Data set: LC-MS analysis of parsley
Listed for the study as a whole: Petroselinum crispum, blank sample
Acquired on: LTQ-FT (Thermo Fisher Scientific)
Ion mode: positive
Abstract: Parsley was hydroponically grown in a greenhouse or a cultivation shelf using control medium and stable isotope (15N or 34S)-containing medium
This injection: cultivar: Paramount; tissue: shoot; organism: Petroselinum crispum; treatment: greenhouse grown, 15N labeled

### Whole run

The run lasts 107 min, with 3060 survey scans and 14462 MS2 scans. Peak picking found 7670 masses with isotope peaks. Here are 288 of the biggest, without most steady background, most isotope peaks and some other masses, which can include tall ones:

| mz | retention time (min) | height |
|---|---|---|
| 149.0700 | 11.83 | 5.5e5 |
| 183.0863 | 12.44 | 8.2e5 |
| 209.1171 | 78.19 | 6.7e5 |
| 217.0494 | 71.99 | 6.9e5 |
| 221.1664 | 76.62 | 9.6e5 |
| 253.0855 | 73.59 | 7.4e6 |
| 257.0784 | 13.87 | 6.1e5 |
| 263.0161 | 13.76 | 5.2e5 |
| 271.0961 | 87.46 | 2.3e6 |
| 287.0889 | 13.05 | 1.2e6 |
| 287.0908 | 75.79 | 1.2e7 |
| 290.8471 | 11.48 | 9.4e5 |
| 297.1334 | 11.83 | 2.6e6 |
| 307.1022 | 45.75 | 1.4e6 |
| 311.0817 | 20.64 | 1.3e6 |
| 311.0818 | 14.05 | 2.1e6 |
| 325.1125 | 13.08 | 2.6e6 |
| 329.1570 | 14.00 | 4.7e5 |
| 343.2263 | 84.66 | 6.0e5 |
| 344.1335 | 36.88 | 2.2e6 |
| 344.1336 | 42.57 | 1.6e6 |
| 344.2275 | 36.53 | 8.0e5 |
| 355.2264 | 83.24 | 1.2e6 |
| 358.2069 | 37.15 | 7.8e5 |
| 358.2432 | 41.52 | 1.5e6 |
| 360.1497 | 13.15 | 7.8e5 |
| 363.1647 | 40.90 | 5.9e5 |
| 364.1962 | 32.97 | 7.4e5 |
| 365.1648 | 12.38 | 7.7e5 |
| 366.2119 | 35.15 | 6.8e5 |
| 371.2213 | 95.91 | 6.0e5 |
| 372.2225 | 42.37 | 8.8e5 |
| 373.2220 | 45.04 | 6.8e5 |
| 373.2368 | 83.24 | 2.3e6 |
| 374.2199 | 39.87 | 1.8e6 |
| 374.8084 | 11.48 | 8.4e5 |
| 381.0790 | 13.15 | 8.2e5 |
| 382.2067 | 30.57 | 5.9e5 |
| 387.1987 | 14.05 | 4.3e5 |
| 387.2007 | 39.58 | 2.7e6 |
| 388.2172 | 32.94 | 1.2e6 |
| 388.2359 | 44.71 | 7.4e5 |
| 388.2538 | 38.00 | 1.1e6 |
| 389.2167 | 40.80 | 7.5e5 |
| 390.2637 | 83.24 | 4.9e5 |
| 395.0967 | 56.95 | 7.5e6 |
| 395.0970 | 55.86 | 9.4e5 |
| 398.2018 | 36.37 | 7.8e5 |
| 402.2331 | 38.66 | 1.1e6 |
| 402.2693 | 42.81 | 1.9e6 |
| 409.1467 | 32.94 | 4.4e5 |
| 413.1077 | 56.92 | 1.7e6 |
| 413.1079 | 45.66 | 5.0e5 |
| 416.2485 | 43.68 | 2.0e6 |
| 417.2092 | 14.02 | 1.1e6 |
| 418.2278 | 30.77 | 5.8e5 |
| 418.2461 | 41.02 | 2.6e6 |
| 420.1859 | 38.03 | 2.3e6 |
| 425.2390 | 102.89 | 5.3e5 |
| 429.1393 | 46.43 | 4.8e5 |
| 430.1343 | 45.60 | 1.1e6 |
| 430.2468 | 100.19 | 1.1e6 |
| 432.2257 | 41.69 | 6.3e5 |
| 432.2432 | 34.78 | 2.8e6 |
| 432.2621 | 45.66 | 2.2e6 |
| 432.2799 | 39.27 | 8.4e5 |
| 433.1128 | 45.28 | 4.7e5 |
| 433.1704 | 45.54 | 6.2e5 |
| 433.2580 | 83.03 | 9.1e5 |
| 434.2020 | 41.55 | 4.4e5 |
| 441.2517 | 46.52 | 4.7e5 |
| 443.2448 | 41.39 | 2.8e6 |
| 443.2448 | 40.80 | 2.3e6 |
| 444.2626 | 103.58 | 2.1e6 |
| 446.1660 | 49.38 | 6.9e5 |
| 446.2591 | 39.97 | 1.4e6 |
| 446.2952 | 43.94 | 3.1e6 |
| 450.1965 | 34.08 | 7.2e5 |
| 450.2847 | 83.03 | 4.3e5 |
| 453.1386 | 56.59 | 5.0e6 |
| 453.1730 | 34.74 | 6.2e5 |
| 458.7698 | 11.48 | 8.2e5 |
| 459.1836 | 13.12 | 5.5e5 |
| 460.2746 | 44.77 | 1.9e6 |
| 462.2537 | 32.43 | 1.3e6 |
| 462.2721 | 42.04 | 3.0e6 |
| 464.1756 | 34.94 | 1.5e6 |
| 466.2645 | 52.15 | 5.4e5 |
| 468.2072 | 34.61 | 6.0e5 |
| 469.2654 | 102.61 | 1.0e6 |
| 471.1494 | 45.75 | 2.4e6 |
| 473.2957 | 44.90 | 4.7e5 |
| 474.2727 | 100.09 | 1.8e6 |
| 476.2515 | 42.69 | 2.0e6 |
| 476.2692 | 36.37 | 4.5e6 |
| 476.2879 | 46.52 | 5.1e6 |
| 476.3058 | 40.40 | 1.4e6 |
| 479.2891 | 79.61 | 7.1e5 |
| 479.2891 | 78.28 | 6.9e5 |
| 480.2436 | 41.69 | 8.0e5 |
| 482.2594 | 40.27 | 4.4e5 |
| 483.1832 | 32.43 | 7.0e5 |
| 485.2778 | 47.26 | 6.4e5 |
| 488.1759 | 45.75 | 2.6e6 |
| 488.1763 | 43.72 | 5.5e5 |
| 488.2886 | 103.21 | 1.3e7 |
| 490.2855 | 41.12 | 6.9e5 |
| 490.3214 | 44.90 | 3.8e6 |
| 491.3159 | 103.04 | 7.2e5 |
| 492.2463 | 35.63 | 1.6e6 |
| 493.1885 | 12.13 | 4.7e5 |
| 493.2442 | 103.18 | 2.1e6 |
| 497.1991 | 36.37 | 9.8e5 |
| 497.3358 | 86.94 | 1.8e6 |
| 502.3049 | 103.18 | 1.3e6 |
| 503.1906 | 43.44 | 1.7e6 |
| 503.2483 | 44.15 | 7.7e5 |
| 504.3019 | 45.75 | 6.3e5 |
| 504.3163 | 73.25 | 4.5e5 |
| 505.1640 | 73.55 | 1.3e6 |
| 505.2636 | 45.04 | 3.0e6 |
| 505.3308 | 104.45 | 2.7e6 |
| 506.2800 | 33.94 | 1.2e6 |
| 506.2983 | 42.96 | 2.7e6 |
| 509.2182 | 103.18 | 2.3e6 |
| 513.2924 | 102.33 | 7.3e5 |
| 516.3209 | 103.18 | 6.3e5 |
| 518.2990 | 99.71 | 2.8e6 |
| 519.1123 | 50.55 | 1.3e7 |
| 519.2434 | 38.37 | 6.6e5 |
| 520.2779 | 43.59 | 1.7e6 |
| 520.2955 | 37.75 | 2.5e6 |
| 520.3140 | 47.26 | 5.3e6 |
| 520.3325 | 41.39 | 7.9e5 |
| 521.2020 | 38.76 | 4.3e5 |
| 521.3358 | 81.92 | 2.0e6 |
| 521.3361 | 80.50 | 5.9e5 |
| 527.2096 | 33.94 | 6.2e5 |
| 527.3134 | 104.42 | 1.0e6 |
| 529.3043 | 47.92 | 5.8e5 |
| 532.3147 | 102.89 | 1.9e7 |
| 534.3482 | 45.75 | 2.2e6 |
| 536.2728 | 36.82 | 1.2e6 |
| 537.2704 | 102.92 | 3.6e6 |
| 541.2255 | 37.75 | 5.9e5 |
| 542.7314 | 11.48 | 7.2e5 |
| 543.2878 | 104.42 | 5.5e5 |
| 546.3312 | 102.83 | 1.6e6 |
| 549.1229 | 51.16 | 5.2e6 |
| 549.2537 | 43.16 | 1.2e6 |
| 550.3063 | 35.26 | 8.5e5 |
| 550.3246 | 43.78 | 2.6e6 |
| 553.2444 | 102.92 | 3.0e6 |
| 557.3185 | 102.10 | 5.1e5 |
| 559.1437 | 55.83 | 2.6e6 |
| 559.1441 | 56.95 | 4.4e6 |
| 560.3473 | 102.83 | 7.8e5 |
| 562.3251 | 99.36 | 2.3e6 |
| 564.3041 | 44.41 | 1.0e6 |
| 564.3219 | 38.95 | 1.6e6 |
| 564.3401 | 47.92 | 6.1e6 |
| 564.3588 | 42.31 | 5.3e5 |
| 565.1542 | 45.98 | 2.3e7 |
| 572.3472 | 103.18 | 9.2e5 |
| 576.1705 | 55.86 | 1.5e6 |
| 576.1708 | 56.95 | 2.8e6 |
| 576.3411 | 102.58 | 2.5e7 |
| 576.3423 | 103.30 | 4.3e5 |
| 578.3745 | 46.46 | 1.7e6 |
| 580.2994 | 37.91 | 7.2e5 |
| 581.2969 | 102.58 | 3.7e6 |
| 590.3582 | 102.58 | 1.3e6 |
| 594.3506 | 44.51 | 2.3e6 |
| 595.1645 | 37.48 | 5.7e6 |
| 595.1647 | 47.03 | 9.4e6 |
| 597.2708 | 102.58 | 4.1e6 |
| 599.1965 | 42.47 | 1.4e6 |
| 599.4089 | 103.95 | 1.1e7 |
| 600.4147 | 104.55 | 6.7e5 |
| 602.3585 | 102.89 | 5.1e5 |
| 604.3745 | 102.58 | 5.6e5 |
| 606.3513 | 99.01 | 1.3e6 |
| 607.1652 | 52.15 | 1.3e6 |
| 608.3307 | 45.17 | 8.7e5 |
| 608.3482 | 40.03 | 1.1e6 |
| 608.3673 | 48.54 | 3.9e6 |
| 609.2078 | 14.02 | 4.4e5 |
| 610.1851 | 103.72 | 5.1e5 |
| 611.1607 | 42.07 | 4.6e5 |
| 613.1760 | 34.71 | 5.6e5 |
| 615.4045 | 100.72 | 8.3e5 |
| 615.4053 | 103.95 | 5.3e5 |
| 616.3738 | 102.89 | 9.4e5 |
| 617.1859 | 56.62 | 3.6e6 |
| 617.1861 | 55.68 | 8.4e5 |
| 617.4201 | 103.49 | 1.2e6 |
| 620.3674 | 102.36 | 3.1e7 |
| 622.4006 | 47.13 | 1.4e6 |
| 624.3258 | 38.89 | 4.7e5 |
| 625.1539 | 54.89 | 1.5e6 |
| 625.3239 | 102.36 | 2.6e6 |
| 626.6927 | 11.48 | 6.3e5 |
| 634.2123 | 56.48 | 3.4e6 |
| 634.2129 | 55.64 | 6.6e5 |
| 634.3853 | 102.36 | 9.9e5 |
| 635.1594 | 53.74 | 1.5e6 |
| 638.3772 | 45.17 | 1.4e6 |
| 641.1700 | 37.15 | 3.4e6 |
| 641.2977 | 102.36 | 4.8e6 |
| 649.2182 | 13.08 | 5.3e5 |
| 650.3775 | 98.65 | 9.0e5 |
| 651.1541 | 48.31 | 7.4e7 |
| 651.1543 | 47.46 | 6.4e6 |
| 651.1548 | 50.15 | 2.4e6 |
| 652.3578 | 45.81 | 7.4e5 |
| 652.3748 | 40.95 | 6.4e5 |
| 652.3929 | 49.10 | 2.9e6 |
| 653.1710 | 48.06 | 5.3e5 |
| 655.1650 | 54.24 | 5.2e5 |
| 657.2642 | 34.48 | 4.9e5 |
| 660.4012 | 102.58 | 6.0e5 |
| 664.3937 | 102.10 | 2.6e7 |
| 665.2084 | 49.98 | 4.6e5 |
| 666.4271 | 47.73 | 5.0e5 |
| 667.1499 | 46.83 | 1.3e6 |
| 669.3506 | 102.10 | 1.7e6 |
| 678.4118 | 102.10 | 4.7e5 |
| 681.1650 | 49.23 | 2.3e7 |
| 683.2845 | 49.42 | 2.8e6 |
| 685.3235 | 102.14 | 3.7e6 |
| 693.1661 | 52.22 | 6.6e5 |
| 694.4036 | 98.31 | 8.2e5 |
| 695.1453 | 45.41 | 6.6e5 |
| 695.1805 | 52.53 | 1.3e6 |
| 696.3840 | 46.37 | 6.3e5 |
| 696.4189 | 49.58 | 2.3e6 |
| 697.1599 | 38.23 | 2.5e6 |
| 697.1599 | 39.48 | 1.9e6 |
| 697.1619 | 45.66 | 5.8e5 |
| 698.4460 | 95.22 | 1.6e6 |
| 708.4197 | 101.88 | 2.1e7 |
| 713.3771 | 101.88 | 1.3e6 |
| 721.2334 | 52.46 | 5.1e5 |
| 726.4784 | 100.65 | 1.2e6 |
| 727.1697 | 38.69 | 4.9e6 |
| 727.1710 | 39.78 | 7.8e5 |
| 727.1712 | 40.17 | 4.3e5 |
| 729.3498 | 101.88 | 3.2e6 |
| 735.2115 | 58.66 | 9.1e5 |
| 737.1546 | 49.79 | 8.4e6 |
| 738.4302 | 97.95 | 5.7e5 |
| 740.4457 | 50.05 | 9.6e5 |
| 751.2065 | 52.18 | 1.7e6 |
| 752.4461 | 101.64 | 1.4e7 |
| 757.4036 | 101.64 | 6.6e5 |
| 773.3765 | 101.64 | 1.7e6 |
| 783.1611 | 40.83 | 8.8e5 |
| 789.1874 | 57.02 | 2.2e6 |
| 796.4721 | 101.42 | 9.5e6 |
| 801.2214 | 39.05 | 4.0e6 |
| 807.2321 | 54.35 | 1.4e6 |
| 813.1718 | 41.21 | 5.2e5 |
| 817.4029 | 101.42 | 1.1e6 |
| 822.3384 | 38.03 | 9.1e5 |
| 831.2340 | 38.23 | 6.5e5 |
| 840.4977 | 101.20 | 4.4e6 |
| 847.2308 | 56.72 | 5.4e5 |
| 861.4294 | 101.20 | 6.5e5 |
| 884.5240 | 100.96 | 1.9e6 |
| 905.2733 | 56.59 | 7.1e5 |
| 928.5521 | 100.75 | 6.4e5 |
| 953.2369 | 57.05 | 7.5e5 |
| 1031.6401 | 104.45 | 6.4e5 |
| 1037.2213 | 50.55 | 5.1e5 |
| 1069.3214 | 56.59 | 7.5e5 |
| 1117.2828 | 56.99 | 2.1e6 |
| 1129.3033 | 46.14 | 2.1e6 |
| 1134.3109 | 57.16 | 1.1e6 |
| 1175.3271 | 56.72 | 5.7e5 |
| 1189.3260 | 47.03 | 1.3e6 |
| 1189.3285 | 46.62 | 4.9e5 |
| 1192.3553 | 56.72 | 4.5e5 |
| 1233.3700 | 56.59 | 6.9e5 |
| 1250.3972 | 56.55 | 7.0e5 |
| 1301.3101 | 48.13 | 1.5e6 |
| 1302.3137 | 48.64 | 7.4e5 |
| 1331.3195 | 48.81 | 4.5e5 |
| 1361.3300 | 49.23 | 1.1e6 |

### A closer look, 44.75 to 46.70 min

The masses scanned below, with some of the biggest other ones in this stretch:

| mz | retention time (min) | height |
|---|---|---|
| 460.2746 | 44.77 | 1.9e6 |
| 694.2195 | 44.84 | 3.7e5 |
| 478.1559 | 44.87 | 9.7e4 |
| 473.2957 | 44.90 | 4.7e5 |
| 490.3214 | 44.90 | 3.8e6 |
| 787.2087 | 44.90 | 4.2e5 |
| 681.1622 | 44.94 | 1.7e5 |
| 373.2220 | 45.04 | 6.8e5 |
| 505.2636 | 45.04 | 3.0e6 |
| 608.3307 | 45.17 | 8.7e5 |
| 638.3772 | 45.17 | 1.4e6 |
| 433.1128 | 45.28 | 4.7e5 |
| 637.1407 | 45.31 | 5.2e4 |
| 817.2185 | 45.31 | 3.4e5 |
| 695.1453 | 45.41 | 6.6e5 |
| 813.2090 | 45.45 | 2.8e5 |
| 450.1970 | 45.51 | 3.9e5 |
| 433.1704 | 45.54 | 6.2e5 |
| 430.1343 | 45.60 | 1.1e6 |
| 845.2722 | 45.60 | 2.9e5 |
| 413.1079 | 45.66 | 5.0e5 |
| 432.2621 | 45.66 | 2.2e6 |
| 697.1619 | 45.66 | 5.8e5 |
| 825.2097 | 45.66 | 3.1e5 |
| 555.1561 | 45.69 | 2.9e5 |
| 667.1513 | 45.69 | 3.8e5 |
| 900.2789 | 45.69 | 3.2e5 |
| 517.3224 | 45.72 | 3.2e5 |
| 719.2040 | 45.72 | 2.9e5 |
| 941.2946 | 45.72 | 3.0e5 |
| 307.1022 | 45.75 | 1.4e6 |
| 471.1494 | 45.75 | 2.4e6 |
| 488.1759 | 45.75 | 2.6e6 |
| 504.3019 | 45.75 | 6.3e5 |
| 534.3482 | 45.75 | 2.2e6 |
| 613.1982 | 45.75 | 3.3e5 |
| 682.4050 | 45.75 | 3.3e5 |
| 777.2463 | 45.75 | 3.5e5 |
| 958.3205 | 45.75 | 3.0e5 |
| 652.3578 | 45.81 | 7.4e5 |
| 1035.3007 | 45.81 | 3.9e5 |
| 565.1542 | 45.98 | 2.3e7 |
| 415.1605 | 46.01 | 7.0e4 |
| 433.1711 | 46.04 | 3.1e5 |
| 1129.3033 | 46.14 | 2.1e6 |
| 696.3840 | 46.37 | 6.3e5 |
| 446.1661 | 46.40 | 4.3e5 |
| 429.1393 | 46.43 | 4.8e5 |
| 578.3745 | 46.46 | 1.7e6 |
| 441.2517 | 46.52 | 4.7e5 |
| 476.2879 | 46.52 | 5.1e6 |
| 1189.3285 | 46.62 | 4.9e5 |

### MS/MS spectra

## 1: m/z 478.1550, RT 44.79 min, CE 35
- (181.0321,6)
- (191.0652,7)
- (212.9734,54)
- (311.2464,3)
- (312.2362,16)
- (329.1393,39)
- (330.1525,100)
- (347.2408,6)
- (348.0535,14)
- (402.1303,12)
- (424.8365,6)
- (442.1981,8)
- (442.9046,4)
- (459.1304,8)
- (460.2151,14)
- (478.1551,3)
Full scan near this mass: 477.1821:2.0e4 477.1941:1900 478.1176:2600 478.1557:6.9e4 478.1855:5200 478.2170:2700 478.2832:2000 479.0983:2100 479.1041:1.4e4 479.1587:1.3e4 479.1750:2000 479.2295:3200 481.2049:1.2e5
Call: Formula candidates: C23H28NO8S+ 0.09. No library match.

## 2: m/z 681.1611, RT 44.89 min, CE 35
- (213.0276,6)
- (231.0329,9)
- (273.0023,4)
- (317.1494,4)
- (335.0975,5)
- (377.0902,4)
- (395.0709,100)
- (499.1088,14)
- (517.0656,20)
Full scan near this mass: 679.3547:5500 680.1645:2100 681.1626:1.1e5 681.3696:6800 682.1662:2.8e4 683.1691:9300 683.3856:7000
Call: No confident formula. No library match.

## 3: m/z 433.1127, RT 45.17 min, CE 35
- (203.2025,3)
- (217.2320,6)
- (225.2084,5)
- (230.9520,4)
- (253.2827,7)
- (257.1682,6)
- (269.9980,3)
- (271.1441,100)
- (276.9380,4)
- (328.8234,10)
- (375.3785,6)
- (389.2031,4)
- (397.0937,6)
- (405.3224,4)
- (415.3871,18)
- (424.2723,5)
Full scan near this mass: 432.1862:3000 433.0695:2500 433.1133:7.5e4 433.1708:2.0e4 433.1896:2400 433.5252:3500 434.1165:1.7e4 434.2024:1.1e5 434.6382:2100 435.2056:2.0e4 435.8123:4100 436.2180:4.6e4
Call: Tentative composition C21H21O10+. Much of the strong signal is not assigned to this ion.

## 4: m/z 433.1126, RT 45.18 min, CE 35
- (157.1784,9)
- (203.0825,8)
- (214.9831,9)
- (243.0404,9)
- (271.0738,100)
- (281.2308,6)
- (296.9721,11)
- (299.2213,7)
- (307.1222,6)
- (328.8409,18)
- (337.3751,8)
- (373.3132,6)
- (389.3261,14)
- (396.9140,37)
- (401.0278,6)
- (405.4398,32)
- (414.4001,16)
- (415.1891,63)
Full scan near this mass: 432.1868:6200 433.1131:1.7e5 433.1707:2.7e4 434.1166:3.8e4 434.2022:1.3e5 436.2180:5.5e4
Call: Tentative composition C21H21O10+. This scan alone may not settle the call. Much of the strong signal is not assigned to this ion.

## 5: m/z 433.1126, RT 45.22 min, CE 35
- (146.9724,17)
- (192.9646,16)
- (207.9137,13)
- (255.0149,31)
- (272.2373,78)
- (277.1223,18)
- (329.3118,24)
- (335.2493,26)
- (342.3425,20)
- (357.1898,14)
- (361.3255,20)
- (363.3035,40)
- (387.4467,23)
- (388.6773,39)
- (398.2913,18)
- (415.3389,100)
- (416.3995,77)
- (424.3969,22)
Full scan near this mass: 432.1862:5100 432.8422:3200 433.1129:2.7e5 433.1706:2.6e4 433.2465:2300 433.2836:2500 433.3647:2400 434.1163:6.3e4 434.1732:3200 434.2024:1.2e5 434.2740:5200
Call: Tentative composition C21H21O10+. Much of the strong signal is not assigned to this ion.

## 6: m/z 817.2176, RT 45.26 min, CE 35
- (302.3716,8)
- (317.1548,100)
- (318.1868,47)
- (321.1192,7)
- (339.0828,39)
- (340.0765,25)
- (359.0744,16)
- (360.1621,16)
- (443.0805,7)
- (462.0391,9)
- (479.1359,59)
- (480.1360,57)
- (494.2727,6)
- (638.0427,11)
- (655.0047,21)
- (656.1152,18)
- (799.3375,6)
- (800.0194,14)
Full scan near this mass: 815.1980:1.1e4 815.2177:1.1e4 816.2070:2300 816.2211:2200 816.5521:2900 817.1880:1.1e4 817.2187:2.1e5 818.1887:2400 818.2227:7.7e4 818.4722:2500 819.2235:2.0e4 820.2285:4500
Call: Tentative composition C38H41O20+. This scan alone may not settle the call.

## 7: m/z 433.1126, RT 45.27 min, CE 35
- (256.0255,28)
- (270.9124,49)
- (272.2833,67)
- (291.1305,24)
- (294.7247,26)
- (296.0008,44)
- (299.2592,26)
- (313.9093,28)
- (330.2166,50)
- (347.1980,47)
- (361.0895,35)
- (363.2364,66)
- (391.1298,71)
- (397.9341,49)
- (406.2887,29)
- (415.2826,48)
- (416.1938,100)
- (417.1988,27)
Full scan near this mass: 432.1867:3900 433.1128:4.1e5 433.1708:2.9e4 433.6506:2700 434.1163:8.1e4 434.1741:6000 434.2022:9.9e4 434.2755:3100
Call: Tentative composition C21H21O10+. Much of the strong signal is not assigned to this ion.

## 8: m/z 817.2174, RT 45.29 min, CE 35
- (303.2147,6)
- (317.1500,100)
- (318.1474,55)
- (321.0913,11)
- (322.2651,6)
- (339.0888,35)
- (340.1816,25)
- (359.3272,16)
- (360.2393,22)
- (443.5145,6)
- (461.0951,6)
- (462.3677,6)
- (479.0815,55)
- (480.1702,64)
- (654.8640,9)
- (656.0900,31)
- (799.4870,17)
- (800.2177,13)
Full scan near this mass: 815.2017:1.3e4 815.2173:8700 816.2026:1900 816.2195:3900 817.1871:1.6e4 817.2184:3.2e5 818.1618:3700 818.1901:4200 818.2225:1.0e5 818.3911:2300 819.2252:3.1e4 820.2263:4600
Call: Tentative composition C38H41O20+. This scan alone may not settle the call.

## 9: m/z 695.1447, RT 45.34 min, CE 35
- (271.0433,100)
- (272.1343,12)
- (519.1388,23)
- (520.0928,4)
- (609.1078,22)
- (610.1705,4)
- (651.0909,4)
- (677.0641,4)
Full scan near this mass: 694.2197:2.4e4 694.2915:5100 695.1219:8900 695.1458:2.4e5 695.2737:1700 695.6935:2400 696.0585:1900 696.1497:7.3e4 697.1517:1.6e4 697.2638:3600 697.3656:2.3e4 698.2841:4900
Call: Formula candidates: C44H24FN2O4S+ 0.14. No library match.

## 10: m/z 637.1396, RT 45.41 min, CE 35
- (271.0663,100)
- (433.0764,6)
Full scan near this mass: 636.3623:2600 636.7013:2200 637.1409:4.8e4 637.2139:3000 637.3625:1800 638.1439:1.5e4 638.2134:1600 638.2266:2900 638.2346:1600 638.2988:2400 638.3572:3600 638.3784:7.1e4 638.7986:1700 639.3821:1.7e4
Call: Tentative composition C28H29O17+. Estimated probability 0.64.
Peak formulas, by exact mass:
271.0663 = C8H15O10+
433.0764 = C20H17O11+

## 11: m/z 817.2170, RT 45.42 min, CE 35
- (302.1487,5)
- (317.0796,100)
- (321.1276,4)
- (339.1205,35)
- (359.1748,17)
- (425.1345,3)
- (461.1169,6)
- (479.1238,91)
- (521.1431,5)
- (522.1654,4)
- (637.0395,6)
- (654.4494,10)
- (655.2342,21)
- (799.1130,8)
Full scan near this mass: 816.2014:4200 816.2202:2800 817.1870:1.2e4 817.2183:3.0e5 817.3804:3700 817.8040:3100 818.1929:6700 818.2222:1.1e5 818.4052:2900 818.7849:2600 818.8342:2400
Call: Tentative composition C38H41O20+. This scan alone may not settle the call. Estimated probability 0.88.
Peak formulas, by exact mass:
317.0796 = C20H13O4+
321.1276 = C24H17O+
479.1238 = C15H27O17+
521.1431 = C28H25O10+

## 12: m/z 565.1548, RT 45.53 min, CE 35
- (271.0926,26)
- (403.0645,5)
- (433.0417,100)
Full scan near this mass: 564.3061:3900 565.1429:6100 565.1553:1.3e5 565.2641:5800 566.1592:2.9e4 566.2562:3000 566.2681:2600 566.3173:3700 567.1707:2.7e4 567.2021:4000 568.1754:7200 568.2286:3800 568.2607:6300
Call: Tentative composition C26H29O14+. Estimated probability 0.54.
Peak formulas, by exact mass:
403.0645 = C19H15O10+
433.0417 = C19H13O12+

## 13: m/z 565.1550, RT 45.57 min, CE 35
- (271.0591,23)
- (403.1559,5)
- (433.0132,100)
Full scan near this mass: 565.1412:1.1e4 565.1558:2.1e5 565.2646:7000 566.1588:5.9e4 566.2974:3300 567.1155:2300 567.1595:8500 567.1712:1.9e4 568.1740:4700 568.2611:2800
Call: Tentative composition C26H29O14+. This scan alone may not settle the call. Much of the strong signal is not assigned to this ion.

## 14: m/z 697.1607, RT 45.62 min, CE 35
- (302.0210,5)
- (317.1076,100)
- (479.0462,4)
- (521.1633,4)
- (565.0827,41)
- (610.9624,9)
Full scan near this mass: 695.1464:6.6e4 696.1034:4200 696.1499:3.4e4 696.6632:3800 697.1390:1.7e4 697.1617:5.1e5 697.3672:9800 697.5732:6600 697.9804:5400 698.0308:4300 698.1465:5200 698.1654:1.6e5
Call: Level 4: C30H33O19+.
Peak formulas, by exact mass:
317.1076 = C10H21O11+
479.0462 = C20H15O14+
565.0827 = C24H21O16+

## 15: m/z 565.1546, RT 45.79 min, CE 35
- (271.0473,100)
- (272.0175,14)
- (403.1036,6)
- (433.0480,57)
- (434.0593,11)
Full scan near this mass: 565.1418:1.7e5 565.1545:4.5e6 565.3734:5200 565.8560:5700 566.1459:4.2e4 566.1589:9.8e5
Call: Ion formula C26H29O14+; adduct and structure open. This scan alone may not settle the call.

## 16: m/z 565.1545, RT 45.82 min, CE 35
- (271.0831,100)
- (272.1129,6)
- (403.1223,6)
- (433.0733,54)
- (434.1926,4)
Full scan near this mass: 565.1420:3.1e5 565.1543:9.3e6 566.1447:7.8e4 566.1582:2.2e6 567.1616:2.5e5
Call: Tentative composition C26H29O14+. This scan alone may not settle the call.

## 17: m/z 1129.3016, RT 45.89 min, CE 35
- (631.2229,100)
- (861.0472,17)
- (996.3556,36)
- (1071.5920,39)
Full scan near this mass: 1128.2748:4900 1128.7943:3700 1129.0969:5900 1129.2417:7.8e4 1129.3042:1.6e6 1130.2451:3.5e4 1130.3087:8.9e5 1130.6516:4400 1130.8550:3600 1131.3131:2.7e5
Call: [2M+H]+ of C26H28O14; a weak lead is Apiin, O=c1cc(-c2ccc(O)cc2)oc2cc(OC3OC(CO)C(O)C(O)C3OC3OCC(O)(CO)C3O)cc(O)c12 or something close to it. Another ion of the same compound would help confirm this. Estimated probability 0.65.
Peak formulas, by exact mass:
631.2229 = C28H39O16+

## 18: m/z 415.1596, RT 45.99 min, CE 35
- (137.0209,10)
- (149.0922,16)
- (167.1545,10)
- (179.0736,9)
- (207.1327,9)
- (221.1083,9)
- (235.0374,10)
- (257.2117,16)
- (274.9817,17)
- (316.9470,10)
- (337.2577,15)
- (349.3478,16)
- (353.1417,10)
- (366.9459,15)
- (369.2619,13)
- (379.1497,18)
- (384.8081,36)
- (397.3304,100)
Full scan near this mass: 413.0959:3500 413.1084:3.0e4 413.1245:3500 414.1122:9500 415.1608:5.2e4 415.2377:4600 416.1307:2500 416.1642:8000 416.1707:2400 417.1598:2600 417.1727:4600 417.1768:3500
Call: No confident formula. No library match.

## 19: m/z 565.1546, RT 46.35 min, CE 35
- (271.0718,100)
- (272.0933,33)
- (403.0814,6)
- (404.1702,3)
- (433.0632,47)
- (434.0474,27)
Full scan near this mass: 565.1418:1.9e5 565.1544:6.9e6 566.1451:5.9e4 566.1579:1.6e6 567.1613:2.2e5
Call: Tentative composition C26H29O14+. This scan alone may not settle the call. Much of the strong signal is not assigned to this ion.

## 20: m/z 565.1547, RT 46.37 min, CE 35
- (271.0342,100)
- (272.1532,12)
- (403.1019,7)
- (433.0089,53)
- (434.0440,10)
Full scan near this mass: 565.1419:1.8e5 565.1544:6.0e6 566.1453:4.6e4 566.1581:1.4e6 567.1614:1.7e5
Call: Tentative composition C26H29O14+. This scan alone may not settle the call. Much of the strong signal is not assigned to this ion.

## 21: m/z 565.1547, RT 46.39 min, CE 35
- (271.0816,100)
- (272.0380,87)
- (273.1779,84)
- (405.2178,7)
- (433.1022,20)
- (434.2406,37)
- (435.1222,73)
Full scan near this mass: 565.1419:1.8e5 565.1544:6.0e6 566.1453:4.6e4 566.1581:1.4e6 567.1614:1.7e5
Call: Tentative composition C26H29O14+. This scan alone may not settle the call. Much of the strong signal is not assigned to this ion.

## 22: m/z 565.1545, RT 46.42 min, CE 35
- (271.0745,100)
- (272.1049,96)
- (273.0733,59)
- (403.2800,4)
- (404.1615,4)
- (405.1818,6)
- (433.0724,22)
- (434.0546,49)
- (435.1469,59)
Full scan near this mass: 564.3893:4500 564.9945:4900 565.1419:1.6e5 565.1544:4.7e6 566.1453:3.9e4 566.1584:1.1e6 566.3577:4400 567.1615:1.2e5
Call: Tentative composition C26H29O14+. This scan alone may not settle the call. Estimated probability 0.71.
Peak formulas, by exact mass:
271.0745 = C19H11O2+
272.1049 = C16H16O4+•

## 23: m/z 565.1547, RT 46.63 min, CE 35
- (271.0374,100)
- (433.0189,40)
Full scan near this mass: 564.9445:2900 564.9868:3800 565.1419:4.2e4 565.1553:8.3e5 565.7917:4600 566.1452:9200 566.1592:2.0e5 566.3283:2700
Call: Tentative composition C26H29O14+. This scan alone may not settle the call.

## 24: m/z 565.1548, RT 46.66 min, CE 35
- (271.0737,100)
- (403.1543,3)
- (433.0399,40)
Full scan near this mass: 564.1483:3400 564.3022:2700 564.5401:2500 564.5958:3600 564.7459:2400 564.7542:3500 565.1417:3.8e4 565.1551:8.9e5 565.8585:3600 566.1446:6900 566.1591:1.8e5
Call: Tentative composition C26H29O14+. This scan alone may not settle the call.

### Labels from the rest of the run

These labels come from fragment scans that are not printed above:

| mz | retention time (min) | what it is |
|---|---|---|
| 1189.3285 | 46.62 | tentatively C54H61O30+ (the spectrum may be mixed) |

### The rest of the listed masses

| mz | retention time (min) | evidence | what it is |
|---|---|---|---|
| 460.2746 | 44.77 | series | likely a PEG-type polymer or detergent, one of a series 44.026 Da apart in neutral mass |
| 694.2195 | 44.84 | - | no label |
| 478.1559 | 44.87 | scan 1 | no label |
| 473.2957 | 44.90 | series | likely a PEG-type polymer or detergent, one of a series 44.026 Da apart in neutral mass |
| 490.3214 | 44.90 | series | likely a PEG-type polymer or detergent, one of a series 44.026 Da apart in neutral mass |
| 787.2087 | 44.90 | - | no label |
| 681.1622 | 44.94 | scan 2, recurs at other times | no label (perhaps background, or a peak's tail) |
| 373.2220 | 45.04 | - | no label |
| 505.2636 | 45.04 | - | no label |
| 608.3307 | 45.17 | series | likely a PEG-type polymer or detergent, one of a series 44.026 Da apart in neutral mass |
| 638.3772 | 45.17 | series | likely a PEG-type polymer or detergent, one of a series 44.026 Da apart in neutral mass |
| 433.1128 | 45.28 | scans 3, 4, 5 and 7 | tentatively C21H21O10+ (the spectrum may be mixed) |
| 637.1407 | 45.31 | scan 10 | tentatively C28H29O17+ |
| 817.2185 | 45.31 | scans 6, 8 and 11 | tentatively C38H41O20+ |
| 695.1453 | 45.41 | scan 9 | no label |
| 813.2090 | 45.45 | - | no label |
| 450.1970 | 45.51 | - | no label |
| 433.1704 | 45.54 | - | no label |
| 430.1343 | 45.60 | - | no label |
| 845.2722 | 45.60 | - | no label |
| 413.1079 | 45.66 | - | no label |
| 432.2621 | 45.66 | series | likely a PEG-type polymer or detergent, one of a series 44.026 Da apart in neutral mass |
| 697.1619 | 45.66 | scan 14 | C30H33O19+ |
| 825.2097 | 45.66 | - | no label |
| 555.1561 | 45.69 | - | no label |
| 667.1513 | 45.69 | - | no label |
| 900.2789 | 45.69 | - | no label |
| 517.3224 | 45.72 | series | likely a PEG-type polymer or detergent, one of a series 44.026 Da apart in neutral mass |
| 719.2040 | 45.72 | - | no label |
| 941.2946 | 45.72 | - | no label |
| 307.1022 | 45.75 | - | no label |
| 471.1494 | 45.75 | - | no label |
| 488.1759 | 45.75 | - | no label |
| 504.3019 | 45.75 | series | likely a PEG-type polymer or detergent, one of a series 44.026 Da apart in neutral mass |
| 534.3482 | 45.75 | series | likely a PEG-type polymer or detergent, one of a series 44.026 Da apart in neutral mass |
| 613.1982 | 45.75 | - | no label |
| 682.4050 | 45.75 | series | likely a PEG-type polymer or detergent, one of a series 44.026 Da apart in neutral mass |
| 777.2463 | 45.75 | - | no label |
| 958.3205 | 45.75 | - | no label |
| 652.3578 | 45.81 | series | likely a PEG-type polymer or detergent, one of a series 44.026 Da apart in neutral mass |
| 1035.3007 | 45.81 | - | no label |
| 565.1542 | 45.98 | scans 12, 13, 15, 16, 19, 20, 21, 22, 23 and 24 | tentatively C26H29O14+ |
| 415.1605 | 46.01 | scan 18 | no label |
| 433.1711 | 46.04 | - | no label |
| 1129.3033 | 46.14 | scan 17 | tentatively Apiin or an isomer, C26H28O14 [2M+H]+ |
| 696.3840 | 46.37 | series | likely a PEG-type polymer or detergent, one of a series 44.026 Da apart in neutral mass |
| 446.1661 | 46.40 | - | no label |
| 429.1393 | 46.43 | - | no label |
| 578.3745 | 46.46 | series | likely a PEG-type polymer or detergent, one of a series 44.026 Da apart in neutral mass |
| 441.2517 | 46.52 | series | likely a PEG-type polymer or detergent, one of a series 44.026 Da apart in neutral mass |
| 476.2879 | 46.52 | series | likely a PEG-type polymer or detergent, one of a series 44.026 Da apart in neutral mass |